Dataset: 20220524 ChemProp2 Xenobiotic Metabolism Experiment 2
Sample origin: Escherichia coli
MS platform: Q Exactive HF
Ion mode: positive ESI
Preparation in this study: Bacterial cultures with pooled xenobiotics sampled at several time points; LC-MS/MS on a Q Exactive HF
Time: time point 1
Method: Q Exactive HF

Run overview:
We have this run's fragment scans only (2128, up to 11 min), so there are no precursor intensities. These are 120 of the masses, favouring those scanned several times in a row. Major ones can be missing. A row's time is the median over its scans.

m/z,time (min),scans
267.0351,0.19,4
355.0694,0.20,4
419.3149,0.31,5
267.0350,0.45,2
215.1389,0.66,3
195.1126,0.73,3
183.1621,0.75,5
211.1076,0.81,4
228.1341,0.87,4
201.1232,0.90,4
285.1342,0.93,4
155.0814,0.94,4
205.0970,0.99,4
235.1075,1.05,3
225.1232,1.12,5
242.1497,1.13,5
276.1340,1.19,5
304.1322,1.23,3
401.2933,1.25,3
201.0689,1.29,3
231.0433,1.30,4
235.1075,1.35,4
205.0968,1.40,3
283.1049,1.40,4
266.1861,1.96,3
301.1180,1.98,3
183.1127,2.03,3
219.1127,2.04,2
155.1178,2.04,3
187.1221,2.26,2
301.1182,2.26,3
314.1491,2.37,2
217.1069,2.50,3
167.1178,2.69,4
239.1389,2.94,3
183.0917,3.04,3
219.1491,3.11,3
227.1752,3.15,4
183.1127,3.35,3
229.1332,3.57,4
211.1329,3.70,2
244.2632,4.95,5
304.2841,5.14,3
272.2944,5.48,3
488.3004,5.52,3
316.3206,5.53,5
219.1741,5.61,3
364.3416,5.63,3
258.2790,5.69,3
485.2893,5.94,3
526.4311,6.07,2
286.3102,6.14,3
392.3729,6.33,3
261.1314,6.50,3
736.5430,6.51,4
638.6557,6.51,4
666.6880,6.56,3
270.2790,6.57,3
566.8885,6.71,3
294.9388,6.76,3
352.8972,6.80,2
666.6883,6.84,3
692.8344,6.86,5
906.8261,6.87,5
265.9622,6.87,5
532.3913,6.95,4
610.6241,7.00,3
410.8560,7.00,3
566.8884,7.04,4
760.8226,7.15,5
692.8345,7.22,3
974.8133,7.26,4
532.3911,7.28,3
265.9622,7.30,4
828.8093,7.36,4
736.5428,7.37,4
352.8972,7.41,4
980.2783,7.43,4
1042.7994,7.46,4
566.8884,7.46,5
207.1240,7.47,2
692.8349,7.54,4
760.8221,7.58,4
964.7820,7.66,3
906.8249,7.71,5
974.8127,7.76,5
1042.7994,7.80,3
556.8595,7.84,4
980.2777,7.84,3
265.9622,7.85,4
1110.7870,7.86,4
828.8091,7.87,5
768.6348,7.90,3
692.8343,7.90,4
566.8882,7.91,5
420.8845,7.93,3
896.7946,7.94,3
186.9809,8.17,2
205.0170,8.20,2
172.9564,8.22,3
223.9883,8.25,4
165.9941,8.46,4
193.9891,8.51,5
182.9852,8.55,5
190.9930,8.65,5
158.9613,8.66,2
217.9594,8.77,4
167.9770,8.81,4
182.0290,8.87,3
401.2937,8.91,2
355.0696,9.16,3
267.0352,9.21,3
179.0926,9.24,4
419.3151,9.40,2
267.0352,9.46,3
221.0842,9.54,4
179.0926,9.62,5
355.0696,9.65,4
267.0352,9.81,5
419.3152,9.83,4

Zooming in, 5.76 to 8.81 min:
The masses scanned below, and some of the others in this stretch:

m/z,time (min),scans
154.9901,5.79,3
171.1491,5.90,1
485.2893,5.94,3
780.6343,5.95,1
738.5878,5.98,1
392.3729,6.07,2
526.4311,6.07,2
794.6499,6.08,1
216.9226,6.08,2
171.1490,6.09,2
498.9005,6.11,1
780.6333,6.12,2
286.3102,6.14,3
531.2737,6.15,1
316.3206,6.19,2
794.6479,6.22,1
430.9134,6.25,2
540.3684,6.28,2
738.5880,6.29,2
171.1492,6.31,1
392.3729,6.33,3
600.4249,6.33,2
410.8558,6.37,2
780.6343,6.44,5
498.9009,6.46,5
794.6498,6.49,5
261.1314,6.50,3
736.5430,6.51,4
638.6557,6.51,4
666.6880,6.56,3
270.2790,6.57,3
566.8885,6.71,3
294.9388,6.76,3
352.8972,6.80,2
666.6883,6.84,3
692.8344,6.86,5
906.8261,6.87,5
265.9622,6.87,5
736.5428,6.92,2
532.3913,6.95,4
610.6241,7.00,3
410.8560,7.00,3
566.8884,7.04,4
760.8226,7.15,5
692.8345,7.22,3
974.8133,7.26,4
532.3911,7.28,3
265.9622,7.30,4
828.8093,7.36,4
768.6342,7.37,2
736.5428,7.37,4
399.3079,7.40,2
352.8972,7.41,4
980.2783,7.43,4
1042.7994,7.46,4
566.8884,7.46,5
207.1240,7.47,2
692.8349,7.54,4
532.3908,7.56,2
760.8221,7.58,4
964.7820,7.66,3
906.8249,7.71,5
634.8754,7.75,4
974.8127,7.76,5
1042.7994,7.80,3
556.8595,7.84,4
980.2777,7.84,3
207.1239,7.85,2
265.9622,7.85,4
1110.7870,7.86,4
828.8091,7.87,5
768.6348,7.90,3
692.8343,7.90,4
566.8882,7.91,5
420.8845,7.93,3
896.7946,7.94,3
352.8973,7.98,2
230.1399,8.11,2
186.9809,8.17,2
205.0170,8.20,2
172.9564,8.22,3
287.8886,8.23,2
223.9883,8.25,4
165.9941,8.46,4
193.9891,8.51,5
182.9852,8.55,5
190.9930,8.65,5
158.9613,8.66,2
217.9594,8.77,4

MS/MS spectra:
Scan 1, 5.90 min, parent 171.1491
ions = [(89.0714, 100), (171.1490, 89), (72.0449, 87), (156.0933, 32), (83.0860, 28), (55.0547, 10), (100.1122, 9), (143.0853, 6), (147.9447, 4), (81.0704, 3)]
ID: Ion C9H19N2O+, likely [M+H]+ of C9H18N2O; structure open. Estimated probability 0.88.
Peak formulas, by exact mass:
  171.1490 = C9H19N2O+ precursor
  100.1122 = C6H14N+
  89.0714 = C3H9N2O+
  83.0860 = C6H11+
  72.0449 = C3H6NO+
  55.0547 = C4H7+
Candidates for C9H18N2O [M+H]+, with the chance of each:
  3-Cyclohexyl-1,1-dimethylurea, CN(C)C(=O)NC1CCCCC1, p=0.27
  other, p=0.73

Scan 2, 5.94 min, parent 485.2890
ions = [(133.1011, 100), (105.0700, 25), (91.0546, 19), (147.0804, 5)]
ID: Likely CCCc1ccc(C2OC(C(O)CO)C3OC(c4ccc(CCC)cc4)OC(CCC)C3O2)cc1 (C29H40O6, [M+H]+). Estimated probability 0.87. Class: Benzene and substituted derivatives.
Peak formulas, by exact mass:
  147.0804 = C10H11O+
  133.1011 = C10H13+
  105.0700 = C8H9+
  91.0546 = C7H7+ benzyl/tropylium
Candidates for C29H40O6 [M+H]+, with the chance of each:
  CCCc1ccc(C2OC(C(O)CO)C3OC(c4ccc(CCC)cc4)OC(CCC)C3O2)cc1, p=0.87
  other, p=0.13

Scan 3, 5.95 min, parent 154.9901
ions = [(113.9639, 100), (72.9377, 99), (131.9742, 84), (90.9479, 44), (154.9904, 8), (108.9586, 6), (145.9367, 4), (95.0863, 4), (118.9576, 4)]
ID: Likely inorganic or metal-containing ion. Estimated probability 0.80.

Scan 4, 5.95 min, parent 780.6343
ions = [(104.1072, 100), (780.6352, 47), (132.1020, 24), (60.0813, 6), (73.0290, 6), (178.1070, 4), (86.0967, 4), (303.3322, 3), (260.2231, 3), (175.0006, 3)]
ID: Ion C46H86NO8+, likely [M]+ of C46H86NO8; structure open. Estimated probability 0.90. Class: Glycerolipids.
Peak formulas, by exact mass:
  780.6352 = C46H86NO8+ precursor
  178.1070 = C7H16NO4+
  132.1020 = C6H14NO2+
  104.1072 = C5H14NO+
  86.0967 = C5H12N+
  73.0290 = C3H5O2+
  60.0813 = C3H10N+

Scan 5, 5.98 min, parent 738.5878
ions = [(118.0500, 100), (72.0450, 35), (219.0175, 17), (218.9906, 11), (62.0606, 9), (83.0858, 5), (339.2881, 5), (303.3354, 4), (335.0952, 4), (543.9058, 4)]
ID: By mass alone: 118.0500 C4H8NO3+, 62.0606 C2H8NO+.

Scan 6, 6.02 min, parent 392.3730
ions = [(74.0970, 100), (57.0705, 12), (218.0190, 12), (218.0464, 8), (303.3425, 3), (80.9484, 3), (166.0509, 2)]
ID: Best ion formula, uncertain: C22H50NO4+. Estimated probability 0.87. Class: Organooxygen compounds. A better scan would help confirm this.
Peak formulas, by exact mass:
  57.0705 = C4H9+

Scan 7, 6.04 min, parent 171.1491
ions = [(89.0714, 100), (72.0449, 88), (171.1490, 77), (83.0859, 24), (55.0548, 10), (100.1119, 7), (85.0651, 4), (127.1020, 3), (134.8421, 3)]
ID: Ion C9H19N2O+, likely [M+H]+ of C9H18N2O; structure open. Estimated probability 0.90.
Peak formulas, by exact mass:
  171.1490 = C9H19N2O+ precursor
  100.1119 = C6H14N+
  89.0714 = C3H9N2O+
  83.0859 = C6H11+
  72.0449 = C3H6NO+
  55.0548 = C4H7+
Candidates for C9H18N2O [M+H]+, with the chance of each:
  3-Cyclohexyl-1,1-dimethylurea, CN(C)C(=O)NC1CCCCC1, p=0.28
  other, p=0.72

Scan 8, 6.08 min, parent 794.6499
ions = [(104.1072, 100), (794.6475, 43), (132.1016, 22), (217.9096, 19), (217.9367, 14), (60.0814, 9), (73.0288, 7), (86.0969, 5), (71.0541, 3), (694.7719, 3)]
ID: Best ion formula, uncertain: C47H88NO8+. Estimated probability 0.67.
Peak formulas, by exact mass:
  794.6475 = C47H88NO8+ precursor
  132.1016 = C6H14NO2+
  104.1072 = C5H14NO+
  86.0969 = C5H12N+
  73.0288 = C3H5O2+
  60.0814 = C3H10N+

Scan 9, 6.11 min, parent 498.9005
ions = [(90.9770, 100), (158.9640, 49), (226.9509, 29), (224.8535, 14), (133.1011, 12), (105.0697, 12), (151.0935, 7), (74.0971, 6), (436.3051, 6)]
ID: Likely salt cluster ion. Estimated probability 0.96.

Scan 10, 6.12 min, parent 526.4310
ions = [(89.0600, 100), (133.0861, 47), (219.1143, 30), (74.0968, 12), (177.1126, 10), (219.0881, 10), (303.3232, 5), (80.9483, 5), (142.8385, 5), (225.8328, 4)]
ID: Best ion formula, uncertain: C27H60NO8+. Estimated probability 0.62.
Candidates for C27H56O8 [M+NH4]+, with the chance of each:
  CCCCCCCCCCCCCOCCOCCOCCOCCOCCOCCOCCO, p=0.23
  CC(C)CCCCCCCCCCOCCOCCOCCOCCOCCOCCOCCO, p=0.03
  CCCCCCCCCCCC(C)OCCOCCOCCOCCOCCOCCOCCO (in silico), p=0.03
  other, p=0.71

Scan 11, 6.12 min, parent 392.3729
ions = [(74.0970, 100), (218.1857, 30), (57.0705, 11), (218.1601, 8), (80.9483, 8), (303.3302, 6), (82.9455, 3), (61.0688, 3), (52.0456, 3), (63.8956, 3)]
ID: Best ion formula, uncertain: C22H50NO4+. A better scan would help confirm this. Estimated probability 0.87.
Peak formulas, by exact mass:
  57.0705 = C4H9+

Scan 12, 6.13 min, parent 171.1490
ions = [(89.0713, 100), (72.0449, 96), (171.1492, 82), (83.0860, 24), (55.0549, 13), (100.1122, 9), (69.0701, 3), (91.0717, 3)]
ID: Ion C9H19N2O+, likely [M+H]+ of C9H18N2O; structure open. Estimated probability 0.90.
Peak formulas, by exact mass:
  171.1492 = C9H19N2O+ precursor
  100.1122 = C6H14N+
  89.0713 = C3H9N2O+
  83.0860 = C6H11+
  72.0449 = C3H6NO+
  55.0549 = C4H7+
Candidates for C9H18N2O [M+H]+, with the chance of each:
  3-Cyclohexyl-1,1-dimethylurea, CN(C)C(=O)NC1CCCCC1, p=0.28
  other, p=0.72

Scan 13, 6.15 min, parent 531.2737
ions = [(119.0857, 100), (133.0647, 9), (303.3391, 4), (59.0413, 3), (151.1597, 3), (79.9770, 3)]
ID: By mass alone: 119.0857 C9H11+. Formula candidates: C33H39O6+, score 0.43.

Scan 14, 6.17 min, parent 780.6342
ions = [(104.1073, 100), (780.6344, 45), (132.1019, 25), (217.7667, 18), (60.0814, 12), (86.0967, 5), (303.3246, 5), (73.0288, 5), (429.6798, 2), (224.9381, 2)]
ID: Ion C46H86NO8+, likely [M]+ of C46H86NO8; structure open. Estimated probability 0.89. Class: Glycerolipids.
Peak formulas, by exact mass:
  780.6344 = C46H86NO8+ precursor
  132.1019 = C6H14NO2+
  104.1073 = C5H14NO+
  86.0967 = C5H12N+
  73.0288 = C3H5O2+
  60.0814 = C3H10N+

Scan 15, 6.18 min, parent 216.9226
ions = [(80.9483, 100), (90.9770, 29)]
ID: Likely salt cluster ion: C2H2O4ClNa4+. A better scan would help confirm this. Estimated probability 0.95.

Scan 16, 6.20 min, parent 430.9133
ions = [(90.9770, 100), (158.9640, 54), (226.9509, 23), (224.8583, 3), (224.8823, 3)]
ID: Likely salt cluster ion. Estimated probability 0.84.

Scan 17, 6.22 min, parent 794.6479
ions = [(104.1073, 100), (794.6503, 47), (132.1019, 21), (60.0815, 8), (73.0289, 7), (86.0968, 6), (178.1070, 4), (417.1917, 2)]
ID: Best ion formula, uncertain: C47H88NO8+. Estimated probability 0.67.
Peak formulas, by exact mass:
  794.6503 = C47H88NO8+ precursor
  178.1070 = C7H16NO4+
  132.1019 = C6H14NO2+
  104.1073 = C5H14NO+
  86.0968 = C5H12N+
  73.0289 = C3H5O2+
  60.0815 = C3H10N+

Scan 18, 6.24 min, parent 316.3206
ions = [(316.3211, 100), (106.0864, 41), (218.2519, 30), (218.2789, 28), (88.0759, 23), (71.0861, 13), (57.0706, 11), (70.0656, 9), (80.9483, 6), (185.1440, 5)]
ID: Best ion formula, uncertain: C19H42NO2+. Estimated probability 0.71.
Peak formulas, by exact mass:
  316.3211 = C19H42NO2+ precursor
  106.0864 = C4H12NO2+
  88.0759 = C4H10NO+
  71.0861 = C5H11+
  70.0656 = C4H8N+
  57.0706 = C4H9+

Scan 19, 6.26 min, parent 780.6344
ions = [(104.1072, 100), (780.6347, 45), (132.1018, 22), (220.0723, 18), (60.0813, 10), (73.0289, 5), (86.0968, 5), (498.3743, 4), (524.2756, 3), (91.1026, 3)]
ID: Ion C46H86NO8+, likely [M]+ of C46H86NO8; structure open. Estimated probability 0.89. Class: Glycerolipids.
Peak formulas, by exact mass:
  780.6347 = C46H86NO8+ precursor
  220.0723 = C12H12O4+•
  132.1018 = C6H14NO2+
  104.1072 = C5H14NO+
  86.0968 = C5H12N+
  73.0289 = C3H5O2+
  60.0813 = C3H10N+

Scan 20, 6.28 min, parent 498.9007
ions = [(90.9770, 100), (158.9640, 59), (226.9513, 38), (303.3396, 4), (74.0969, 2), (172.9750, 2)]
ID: Likely salt cluster ion. Estimated probability 0.96.

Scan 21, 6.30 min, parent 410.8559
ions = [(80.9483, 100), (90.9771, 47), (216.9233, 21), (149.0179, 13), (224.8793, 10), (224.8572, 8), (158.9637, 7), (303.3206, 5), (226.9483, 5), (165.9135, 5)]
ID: Likely inorganic or metal-containing ion. Estimated probability 0.80.

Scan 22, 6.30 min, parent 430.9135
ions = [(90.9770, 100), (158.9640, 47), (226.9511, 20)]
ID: Likely salt cluster ion. Estimated probability 0.84.

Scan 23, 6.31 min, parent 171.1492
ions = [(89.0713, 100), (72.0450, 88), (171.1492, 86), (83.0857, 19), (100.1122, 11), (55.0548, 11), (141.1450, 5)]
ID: Ion C9H19N2O+, likely [M+H]+ of C9H18N2O; structure open. Estimated probability 0.90.
Peak formulas, by exact mass:
  171.1492 = C9H19N2O+ precursor
  100.1122 = C6H14N+
  89.0713 = C3H9N2O+
  83.0857 = C6H11+
  72.0450 = C3H6NO+
  55.0548 = C4H7+
Candidates for C9H18N2O [M+H]+, with the chance of each:
  3-Cyclohexyl-1,1-dimethylurea, CN(C)C(=O)NC1CCCCC1, p=0.28
  other, p=0.72

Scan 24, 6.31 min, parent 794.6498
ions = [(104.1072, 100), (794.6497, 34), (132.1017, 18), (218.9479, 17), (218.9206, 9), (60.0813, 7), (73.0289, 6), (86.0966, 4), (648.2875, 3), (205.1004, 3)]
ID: Best ion formula, uncertain: C47H88NO8+. Estimated probability 0.67.
Peak formulas, by exact mass:
  794.6497 = C47H88NO8+ precursor
  132.1017 = C6H14NO2+
  104.1072 = C5H14NO+
  86.0966 = C5H12N+
  73.0289 = C3H5O2+
  60.0813 = C3H10N+

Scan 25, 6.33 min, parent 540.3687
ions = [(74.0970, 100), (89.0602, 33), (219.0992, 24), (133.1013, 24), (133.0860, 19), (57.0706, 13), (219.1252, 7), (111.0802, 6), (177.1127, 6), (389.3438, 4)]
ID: By mass alone: 133.1013 C10H13+, 133.0860 C6H13O3+, 111.0802 C7H11O+, 89.0602 C4H9O2+. Often a marker: 133.0860 (polyethylene glycol unit), 89.0602 (polyethylene glycol unit); isomers are possible.

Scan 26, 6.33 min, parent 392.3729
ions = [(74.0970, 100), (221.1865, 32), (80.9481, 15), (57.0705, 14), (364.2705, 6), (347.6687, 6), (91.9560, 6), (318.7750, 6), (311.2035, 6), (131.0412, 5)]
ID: Best ion formula, uncertain: C22H50NO4+. A better scan would help confirm this. Estimated probability 0.87.
Peak formulas, by exact mass:
  57.0705 = C4H9+

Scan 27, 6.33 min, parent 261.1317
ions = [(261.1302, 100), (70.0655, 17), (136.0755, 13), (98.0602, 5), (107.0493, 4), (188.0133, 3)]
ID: By mass alone: 136.0755 C8H10NO+, 107.0493 C7H7O+, 98.0602 C5H8NO+, 70.0655 C4H8N+. Often a marker: 136.0755 (tyrosine immonium), 70.0655 (proline immonium); isomers are possible.

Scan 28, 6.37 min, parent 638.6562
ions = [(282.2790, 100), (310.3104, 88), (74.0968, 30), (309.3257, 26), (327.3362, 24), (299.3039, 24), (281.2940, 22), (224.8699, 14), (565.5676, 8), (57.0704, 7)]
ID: By mass alone: 74.0968 C4H12N+, 57.0704 C4H9+. Formula candidates: C40H84N3O2+, score 0.16.

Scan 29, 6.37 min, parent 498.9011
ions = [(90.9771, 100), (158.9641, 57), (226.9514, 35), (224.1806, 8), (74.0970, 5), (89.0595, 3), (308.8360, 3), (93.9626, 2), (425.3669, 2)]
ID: Likely salt cluster ion. Estimated probability 0.96.

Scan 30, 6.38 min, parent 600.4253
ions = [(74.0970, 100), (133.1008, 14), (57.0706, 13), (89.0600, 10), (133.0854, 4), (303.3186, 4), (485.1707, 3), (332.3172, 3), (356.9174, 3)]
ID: By mass alone: 133.1008 C10H13+, 89.0600 C4H9O2+.

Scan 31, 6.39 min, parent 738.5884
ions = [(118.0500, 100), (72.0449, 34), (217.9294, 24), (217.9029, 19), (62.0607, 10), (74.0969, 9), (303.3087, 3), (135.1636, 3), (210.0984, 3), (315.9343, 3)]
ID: By mass alone: 118.0500 C4H8NO3+, 74.0969 C4H12N+, 72.0449 C3H6NO+. Formula candidates: C43H80NO8+, score 0.32.

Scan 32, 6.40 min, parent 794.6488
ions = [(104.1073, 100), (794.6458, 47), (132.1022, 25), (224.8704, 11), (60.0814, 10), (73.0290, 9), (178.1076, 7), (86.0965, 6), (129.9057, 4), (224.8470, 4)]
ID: Best ion formula, uncertain: C47H88NO8+. Estimated probability 0.67.
Peak formulas, by exact mass:
  794.6458 = C47H88NO8+ precursor
  178.1076 = C7H16NO4+
  132.1022 = C6H14NO2+
  104.1073 = C5H14NO+
  86.0965 = C5H12N+
  73.0290 = C3H5O2+
  60.0814 = C3H10N+

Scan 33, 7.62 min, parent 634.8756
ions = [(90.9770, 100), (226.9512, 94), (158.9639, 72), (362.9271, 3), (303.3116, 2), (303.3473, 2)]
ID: Likely salt cluster ion. Estimated probability 0.80.

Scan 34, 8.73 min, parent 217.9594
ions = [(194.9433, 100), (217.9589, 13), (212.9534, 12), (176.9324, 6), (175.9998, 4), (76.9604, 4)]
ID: Likely inorganic or metal-containing ion. Estimated probability 0.80.

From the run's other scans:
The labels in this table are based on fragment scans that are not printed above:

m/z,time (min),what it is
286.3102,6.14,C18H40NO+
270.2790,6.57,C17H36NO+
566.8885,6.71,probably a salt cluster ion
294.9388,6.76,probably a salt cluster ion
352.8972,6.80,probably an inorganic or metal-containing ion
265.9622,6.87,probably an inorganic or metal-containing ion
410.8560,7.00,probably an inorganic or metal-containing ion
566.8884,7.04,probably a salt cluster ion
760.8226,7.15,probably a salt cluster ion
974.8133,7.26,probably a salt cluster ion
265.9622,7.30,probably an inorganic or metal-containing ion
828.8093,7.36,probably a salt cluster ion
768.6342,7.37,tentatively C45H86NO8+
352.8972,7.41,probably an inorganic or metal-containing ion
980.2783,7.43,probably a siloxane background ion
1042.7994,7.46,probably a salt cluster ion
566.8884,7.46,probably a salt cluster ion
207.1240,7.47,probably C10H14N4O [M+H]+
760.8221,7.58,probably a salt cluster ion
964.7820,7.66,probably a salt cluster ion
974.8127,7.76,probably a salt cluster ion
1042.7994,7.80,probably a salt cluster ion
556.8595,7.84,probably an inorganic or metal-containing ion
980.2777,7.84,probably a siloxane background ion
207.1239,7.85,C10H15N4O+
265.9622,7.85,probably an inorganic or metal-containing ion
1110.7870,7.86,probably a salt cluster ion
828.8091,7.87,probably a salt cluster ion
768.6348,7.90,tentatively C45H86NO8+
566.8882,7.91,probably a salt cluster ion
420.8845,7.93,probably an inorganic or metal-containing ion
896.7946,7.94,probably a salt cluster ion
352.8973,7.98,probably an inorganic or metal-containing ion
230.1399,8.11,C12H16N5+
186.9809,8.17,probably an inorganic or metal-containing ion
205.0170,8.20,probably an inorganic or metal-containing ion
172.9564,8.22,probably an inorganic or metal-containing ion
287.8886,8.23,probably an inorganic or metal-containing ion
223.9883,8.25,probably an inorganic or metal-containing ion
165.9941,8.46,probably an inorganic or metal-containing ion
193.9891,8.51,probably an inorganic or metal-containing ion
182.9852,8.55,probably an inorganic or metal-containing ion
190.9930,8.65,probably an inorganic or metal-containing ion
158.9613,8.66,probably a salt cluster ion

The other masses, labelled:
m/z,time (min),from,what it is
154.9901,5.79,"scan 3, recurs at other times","probably an inorganic or metal-containing ion (perhaps background, or a peak's tail)"
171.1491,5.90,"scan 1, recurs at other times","probably C9H18N2O [M+H]+ (perhaps background, or a peak's tail)"
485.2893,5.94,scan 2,"likely CCCc1ccc(C2OC(C(O)CO)C3OC(c4ccc(CCC)cc4)OC(CCC)C3O2)cc1, C29H40O6 [M+H]+"
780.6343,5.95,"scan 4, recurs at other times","probably C46H86NO8 [M]+ (perhaps background, or a peak's tail)"
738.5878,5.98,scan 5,unlabelled
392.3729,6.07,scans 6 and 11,tentatively C22H50NO4+
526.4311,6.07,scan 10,"tentatively C27H60NO8+, in a PEG-type series, so probably a contaminant"
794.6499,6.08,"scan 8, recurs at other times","tentatively C47H88NO8+ (perhaps background, or a peak's tail)"
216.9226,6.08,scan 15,probably a salt cluster ion
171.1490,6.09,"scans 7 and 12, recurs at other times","probably C9H18N2O [M+H]+ (perhaps background, or a peak's tail)"
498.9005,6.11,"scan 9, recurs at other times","probably a salt cluster ion (perhaps background, or a peak's tail)"
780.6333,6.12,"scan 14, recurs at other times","probably C46H86NO8 [M]+ (perhaps background, or a peak's tail)"
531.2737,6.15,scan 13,unlabelled
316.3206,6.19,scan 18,tentatively C19H42NO2+
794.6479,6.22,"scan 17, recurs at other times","tentatively C47H88NO8+ (perhaps background, or a peak's tail)"
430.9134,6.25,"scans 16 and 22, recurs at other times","probably a salt cluster ion (perhaps background, or a peak's tail)"
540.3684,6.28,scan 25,unlabelled
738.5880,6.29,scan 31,unlabelled
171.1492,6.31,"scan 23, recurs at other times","probably C9H18N2O [M+H]+ (perhaps background, or a peak's tail)"
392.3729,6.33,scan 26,tentatively C22H50NO4+
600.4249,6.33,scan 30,unlabelled
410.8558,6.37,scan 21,probably an inorganic or metal-containing ion
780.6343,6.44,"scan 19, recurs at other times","probably C46H86NO8 [M]+ (perhaps background, or a peak's tail)"
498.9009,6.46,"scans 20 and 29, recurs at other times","probably a salt cluster ion (perhaps background, or a peak's tail)"
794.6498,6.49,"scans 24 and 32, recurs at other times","tentatively C47H88NO8+ (perhaps background, or a peak's tail)"
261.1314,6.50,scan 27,unlabelled
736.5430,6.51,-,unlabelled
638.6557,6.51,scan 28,unlabelled
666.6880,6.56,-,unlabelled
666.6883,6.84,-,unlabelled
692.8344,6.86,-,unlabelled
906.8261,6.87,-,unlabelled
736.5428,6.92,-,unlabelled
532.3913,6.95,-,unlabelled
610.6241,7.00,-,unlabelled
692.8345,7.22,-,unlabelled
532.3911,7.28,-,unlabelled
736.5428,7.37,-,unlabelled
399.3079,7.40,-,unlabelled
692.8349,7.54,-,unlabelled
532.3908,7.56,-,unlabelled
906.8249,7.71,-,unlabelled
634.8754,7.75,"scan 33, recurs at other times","probably a salt cluster ion (perhaps background, or a peak's tail)"
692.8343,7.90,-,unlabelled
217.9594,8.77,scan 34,probably an inorganic or metal-containing ion